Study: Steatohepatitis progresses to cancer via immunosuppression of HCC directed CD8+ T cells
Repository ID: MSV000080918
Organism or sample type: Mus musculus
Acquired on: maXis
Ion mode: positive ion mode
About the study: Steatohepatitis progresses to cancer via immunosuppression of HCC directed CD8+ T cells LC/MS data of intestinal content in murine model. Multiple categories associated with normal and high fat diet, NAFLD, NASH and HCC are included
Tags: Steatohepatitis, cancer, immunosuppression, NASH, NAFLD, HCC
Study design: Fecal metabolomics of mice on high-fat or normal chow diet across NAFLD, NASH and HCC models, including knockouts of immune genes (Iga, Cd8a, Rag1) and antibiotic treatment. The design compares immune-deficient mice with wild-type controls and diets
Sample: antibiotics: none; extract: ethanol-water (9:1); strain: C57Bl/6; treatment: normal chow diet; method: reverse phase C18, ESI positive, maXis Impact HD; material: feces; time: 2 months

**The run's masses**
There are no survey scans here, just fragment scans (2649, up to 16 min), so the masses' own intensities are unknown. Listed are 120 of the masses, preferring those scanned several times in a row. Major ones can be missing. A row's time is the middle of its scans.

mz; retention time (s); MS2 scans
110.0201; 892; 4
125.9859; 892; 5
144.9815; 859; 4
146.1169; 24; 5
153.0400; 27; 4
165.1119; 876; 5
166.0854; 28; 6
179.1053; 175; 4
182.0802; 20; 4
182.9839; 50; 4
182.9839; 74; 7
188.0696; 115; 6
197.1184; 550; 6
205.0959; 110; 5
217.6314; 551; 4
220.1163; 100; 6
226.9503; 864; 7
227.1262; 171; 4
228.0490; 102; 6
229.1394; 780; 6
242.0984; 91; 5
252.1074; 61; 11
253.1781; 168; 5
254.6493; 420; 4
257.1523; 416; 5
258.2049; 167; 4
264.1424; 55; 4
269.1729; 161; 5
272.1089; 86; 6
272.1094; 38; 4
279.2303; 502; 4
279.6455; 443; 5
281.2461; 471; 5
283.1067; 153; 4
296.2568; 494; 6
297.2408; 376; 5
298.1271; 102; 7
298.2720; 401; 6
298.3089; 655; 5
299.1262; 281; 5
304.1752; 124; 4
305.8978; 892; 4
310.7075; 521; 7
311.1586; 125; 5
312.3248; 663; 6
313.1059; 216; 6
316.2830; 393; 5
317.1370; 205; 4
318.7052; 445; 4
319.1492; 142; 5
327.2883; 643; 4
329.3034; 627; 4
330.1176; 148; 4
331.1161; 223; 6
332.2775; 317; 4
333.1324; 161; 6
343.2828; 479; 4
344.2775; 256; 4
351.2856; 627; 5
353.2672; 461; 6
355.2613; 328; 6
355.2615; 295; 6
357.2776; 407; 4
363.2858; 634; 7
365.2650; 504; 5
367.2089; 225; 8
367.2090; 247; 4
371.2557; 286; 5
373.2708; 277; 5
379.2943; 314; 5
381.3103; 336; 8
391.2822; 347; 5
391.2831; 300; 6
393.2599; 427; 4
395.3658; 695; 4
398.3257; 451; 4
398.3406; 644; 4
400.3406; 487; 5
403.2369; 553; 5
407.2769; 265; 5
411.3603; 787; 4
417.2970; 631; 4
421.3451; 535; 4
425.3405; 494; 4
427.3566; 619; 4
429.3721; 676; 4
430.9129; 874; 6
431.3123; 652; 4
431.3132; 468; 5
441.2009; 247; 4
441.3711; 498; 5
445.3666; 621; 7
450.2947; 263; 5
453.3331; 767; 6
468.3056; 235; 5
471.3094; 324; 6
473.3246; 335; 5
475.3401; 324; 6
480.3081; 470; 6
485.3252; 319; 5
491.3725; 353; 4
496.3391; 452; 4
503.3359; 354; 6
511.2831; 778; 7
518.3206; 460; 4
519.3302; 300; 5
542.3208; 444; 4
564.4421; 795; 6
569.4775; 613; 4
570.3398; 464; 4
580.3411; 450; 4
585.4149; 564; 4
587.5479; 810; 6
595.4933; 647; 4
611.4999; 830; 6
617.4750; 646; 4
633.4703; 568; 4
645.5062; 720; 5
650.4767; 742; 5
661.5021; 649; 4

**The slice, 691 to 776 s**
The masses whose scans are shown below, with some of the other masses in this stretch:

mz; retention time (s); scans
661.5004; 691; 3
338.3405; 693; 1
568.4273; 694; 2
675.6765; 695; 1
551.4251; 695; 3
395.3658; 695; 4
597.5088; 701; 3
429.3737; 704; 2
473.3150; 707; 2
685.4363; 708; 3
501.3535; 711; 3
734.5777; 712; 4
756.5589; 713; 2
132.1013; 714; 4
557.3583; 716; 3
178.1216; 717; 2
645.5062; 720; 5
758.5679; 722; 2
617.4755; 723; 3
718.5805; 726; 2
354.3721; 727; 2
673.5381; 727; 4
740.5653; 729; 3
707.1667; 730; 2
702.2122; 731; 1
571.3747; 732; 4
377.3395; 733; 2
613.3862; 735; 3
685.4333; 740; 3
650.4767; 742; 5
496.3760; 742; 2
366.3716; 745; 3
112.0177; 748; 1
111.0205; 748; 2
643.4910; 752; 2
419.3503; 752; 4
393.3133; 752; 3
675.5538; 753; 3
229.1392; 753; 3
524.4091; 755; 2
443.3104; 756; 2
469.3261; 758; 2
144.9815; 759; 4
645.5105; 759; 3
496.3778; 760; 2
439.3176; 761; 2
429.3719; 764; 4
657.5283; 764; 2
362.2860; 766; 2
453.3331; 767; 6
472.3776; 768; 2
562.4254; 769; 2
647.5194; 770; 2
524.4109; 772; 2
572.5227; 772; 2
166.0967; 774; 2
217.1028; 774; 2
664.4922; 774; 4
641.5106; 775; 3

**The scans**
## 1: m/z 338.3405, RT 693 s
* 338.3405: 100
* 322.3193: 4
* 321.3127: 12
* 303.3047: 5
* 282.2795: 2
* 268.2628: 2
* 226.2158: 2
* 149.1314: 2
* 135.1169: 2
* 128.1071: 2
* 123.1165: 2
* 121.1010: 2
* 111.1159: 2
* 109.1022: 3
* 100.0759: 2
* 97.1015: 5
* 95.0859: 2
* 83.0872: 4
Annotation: [M+H]+ of FA 22:1 amide, C22H43NO; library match, given at the level the spectrum supports. Double-bond position and branching are not determined.
Peak assignments:
- 95.0859: C7H11+
- 97.1015: C7H13+
- 100.0759: C5H10NO+
- 111.1159: C8H15+
- 121.1010: C9H13+
- 123.1165: C9H15+
- 128.1071: C7H14NO+
- 135.1169: C10H15+
- 149.1314: C11H17+
- 226.2158: C14H28NO+
- 268.2628: C17H34NO+
- 282.2795: C18H36NO+
- 303.3047: C22H39+
- 321.3127: C22H41O+
- 338.3405: C22H44NO+ precursor

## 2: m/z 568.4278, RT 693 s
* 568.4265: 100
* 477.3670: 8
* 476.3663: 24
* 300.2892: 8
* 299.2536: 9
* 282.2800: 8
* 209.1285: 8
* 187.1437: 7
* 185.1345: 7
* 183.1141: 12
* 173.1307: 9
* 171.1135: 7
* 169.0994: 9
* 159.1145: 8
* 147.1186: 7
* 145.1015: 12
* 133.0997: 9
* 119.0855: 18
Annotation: Small ions: 119.0855 C9H11+.

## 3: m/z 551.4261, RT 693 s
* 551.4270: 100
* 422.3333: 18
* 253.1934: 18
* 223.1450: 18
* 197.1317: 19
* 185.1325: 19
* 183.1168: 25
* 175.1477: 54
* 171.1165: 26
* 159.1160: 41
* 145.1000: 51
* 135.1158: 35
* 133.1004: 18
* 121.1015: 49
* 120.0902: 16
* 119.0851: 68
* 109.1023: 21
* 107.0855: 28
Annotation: Tentative composition C40H55O+. Confidence 0.69. Class: Prenol lipids.
Peak assignments:
- 107.0855: C8H11+
- 119.0851: C9H11+
- 121.1015: C9H13+
- 133.1004: C10H13+
- 135.1158: C10H15+
- 145.1000: C11H13+
- 159.1160: C12H15+
- 171.1165: C13H15+
- 175.1477: C13H19+
- 183.1168: C14H15+
- 185.1325: C14H17+
- 197.1317: C15H17+
- 223.1450: C17H19+
- 253.1934: C19H25+
- 551.4270: C40H55O+ precursor

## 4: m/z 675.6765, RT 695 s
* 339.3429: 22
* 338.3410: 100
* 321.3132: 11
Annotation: Elutes with scan 1, and together they fit one molecule, C22H43NO, as [M+H]+ there and [2M+H]+ here. That would make the ion C44H87N2O2+.
Peak assignments:
- 321.3132: C22H41O+
- 338.3410: C22H44NO+

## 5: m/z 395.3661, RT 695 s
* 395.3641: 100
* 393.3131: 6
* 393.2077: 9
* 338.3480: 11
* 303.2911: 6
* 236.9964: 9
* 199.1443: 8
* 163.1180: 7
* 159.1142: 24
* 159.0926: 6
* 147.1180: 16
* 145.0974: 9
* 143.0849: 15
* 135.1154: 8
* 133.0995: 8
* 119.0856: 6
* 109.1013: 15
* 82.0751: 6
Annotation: Tentative composition C29H47+. A better scan would help confirm this.

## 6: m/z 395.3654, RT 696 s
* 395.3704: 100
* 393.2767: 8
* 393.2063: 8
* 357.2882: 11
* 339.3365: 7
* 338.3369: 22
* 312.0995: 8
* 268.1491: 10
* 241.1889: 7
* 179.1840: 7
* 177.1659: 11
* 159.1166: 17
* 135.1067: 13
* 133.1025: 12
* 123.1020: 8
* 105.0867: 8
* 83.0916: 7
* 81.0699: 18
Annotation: Small ions: 159.1166 C12H15+, 81.0699 C6H9+.

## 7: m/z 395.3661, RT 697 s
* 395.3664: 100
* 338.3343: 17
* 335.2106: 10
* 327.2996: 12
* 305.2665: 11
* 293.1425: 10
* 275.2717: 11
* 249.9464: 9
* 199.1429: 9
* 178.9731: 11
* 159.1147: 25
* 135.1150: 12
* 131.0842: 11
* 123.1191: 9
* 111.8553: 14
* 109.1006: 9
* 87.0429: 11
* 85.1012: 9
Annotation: Tentative composition C29H47+. A better scan would help confirm this.

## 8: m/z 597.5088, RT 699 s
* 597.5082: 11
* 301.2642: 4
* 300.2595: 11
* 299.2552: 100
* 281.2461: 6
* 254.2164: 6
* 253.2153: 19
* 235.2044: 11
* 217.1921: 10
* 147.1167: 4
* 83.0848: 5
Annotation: Tentative composition C36H69O6+. Confidence 0.81.
Peak assignments:
- 83.0848: C6H11+
- 147.1167: C11H15+
- 217.1921: C16H25+
- 235.2044: C16H27O+
- 253.2153: C16H29O2+
- 281.2461: C18H33O2+
- 299.2552: C18H35O3+
- 597.5082: C36H69O6+ precursor

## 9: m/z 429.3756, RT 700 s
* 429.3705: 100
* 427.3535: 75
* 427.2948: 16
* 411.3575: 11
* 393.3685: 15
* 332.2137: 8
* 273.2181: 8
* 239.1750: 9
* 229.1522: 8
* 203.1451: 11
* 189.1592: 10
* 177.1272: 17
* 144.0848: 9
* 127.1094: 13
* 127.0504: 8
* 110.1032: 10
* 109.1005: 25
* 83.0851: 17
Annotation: Tentative composition C29H49O2+. A better scan would help confirm this.

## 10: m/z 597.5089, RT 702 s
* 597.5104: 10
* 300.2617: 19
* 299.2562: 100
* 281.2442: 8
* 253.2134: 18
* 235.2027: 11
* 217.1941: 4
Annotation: Tentative composition C36H69O6+. Confidence 0.81.
Peak assignments:
- 217.1941: C16H25+
- 235.2027: C16H27O+
- 253.2134: C16H29O2+
- 281.2442: C18H33O2+
- 299.2562: C18H35O3+
- 597.5104: C36H69O6+ precursor

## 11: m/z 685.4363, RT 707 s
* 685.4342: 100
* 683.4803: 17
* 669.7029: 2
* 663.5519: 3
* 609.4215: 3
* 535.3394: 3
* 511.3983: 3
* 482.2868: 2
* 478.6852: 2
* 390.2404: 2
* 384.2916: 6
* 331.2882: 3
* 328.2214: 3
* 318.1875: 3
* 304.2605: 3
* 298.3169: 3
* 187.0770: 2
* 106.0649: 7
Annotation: Ion formula C42H63NaO4P+; adduct and structure open. This ion alone may not settle the call.

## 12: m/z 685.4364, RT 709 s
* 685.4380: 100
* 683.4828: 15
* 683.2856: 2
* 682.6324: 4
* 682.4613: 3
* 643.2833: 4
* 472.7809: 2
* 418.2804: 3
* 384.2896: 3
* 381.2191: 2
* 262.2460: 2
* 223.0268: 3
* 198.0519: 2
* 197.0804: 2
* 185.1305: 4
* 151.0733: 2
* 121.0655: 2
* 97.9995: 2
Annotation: Ion formula C42H63NaO4P+; adduct and structure open. This ion alone may not settle the call.

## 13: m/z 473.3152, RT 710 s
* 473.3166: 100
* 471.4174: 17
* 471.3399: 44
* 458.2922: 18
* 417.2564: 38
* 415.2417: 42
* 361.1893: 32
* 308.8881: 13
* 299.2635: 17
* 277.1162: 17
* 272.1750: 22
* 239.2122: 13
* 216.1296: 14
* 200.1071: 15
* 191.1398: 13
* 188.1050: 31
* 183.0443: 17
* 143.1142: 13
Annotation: Tentative composition C29H46O3P+. A better scan would help confirm this. Much of the strong signal is not assigned to this ion.

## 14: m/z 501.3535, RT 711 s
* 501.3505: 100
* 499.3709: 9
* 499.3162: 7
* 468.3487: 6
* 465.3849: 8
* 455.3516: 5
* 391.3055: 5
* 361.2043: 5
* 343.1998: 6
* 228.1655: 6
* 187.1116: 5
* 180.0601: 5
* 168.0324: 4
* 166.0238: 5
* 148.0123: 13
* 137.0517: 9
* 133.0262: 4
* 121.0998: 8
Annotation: Tentative composition C29H50NaO5+. This ion alone may not settle the call.

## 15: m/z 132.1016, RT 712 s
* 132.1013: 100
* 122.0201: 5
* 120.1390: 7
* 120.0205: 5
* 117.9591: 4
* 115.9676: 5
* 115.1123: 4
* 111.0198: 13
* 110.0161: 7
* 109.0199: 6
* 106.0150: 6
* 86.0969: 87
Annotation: Tentatively Leucine, CC(C)CC(N)C(=O)O or a related isomer (C6H13NO2, [M+H]+). A better scan would help confirm this. Confidence 0.54.
Peak assignments:
- 86.0969: C5H12N+
- 132.1013: C6H14NO2+ precursor

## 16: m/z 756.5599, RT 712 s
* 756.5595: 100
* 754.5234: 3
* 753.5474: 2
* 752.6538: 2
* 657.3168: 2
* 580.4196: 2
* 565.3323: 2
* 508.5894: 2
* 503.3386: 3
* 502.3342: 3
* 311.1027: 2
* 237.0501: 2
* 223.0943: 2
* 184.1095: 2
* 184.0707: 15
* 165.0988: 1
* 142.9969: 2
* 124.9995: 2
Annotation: Tentatively the lipid SM 36:5;O3 (C41H75N2O7P, [M+NH4]+). A better scan would help confirm this. Confidence 0.61.
Peak assignments:
- 124.9995: C2H6O4P+
- 223.0943: C12H15O4+
- 502.3342: C25H49N3O5P+
- 756.5595: C41H79N3O7P+ precursor

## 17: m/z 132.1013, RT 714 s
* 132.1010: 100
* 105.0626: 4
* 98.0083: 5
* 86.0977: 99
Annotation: Tentative composition C6H14NO2+. A better scan would help confirm this.

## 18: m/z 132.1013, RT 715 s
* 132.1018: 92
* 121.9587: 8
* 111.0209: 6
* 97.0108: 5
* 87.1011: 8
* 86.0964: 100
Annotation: Tentatively Leucine, CC(C)CC(N)C(=O)O or a related isomer (C6H13NO2, [M+H]+). Confidence 0.65. Class: Carboxylic acids and derivatives. A better scan would help confirm this.
Peak assignments:
- 86.0964: C5H12N+
- 132.1018: C6H14NO2+ precursor

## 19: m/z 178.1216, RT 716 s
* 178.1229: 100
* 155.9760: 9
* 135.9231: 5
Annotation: Tentative composition C11H16NO+. A better scan would help confirm this.

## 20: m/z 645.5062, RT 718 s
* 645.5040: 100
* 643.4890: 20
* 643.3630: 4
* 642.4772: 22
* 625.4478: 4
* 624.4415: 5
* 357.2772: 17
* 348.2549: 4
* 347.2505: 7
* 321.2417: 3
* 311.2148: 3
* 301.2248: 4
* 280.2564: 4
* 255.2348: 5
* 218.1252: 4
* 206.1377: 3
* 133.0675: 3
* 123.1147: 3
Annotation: Tentative composition C38H70NaO6+. A better scan would help confirm this.

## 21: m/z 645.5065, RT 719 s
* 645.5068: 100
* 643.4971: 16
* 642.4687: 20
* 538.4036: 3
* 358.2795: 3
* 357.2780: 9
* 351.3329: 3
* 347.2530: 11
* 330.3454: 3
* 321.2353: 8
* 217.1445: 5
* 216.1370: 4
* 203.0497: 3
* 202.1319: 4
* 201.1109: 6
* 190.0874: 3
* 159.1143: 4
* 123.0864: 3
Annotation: Tentative composition C38H70NaO6+. A better scan would help confirm this.

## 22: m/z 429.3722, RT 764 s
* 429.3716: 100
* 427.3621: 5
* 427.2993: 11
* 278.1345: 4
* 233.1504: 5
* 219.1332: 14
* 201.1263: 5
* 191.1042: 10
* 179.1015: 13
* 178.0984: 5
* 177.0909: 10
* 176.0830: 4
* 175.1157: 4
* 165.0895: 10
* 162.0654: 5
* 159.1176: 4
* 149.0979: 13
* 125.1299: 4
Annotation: Tentative composition C29H49O2+.

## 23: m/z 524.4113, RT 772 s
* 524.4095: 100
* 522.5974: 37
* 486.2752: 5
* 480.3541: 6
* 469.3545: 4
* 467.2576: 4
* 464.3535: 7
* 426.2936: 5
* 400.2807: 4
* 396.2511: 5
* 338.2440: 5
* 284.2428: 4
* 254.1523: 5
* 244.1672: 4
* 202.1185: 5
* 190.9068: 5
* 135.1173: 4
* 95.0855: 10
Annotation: Small ions: 135.1173 C10H15+, 95.0855 C7H11+.

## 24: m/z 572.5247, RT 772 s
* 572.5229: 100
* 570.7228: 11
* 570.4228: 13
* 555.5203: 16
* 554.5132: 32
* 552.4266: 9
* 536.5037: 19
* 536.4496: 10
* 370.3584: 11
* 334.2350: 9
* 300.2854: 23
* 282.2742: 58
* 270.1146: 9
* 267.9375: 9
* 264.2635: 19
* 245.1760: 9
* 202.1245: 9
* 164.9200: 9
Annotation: Tentative composition C34H70NO5+.

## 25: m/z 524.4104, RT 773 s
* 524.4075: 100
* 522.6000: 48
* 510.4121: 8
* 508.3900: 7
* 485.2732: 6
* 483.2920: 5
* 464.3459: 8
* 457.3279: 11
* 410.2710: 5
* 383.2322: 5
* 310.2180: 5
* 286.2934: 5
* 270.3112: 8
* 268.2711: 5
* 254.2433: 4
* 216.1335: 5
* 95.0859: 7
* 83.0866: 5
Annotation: Small ions: 95.0859 C7H11+, 83.0866 C6H11+.

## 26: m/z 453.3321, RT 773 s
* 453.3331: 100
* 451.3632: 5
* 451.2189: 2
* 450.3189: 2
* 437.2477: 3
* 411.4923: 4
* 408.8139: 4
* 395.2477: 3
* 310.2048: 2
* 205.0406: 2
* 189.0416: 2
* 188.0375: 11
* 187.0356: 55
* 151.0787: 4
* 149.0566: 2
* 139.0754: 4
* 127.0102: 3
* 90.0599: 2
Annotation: Tentative composition C30H45O3+. A better scan would help confirm this.

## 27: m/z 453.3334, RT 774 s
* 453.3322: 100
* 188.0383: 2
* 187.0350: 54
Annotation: Tentative composition C30H45O3+. A better scan would help confirm this.

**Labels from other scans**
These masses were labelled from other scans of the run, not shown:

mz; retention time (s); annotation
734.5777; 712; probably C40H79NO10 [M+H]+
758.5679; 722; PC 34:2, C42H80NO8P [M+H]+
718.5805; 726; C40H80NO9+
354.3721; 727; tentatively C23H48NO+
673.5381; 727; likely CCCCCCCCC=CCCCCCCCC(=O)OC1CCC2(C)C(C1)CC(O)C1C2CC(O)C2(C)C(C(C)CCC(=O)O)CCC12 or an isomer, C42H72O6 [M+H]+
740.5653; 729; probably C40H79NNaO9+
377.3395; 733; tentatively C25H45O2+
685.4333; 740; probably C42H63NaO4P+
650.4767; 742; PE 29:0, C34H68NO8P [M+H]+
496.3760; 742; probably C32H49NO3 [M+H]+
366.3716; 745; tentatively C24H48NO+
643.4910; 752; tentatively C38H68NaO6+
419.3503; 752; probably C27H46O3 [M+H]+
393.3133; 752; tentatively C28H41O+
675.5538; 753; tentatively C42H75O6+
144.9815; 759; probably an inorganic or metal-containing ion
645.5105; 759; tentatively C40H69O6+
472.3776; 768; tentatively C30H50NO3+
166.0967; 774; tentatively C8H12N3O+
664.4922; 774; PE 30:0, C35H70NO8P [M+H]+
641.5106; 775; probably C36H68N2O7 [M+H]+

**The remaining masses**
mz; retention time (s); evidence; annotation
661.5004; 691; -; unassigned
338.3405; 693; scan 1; putatively FA 22:1 amide, C22H43NO [M+H]+, usually a lab contaminant
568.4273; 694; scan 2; unassigned
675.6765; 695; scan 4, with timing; probably [2M+H]+ of the molecule that gives 338.3405 (putatively FA 22:1 amide), usually a lab contaminant
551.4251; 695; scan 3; tentatively C40H55O+
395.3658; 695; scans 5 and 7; tentatively C29H47+
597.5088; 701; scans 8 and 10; tentatively C36H69O6+
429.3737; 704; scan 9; tentatively C29H49O2+
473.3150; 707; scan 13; tentatively C29H46O3P+ (the spectrum may be mixed)
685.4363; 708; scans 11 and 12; probably C42H63NaO4P+
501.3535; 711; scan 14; tentatively C29H50NaO5+
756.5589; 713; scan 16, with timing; tentatively SM 36:5;O3, C41H75N2O7P [M+NH4]+, though it may just be [M+Na]+ of the molecule that gives 734.5777 (C40H79NO10)
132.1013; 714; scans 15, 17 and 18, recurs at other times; tentatively Leucine or an isomer, C6H13NO2 [M+H]+ (perhaps background, or a peak's tail)
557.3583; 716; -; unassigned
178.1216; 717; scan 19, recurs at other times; tentatively C11H16NO+ (perhaps background, or a peak's tail)
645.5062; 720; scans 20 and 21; tentatively C38H70NaO6+
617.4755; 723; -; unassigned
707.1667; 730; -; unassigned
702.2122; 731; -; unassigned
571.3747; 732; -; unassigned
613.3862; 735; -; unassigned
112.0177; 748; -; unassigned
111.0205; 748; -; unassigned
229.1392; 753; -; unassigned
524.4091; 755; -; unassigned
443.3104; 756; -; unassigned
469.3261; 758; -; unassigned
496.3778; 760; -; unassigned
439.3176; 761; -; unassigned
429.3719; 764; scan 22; tentatively C29H49O2+
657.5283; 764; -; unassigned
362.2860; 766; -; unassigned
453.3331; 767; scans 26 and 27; tentatively C30H45O3+
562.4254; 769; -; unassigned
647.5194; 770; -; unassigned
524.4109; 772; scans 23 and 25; unassigned
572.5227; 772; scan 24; tentatively C34H70NO5+
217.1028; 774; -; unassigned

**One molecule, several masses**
- At 693 s, 2 masses probably come from one molecule, putatively FA 22:1 amide (C22H43NO), usually a lab contaminant: 338.3405 [M+H]+ and 675.6765 [2M+H]+.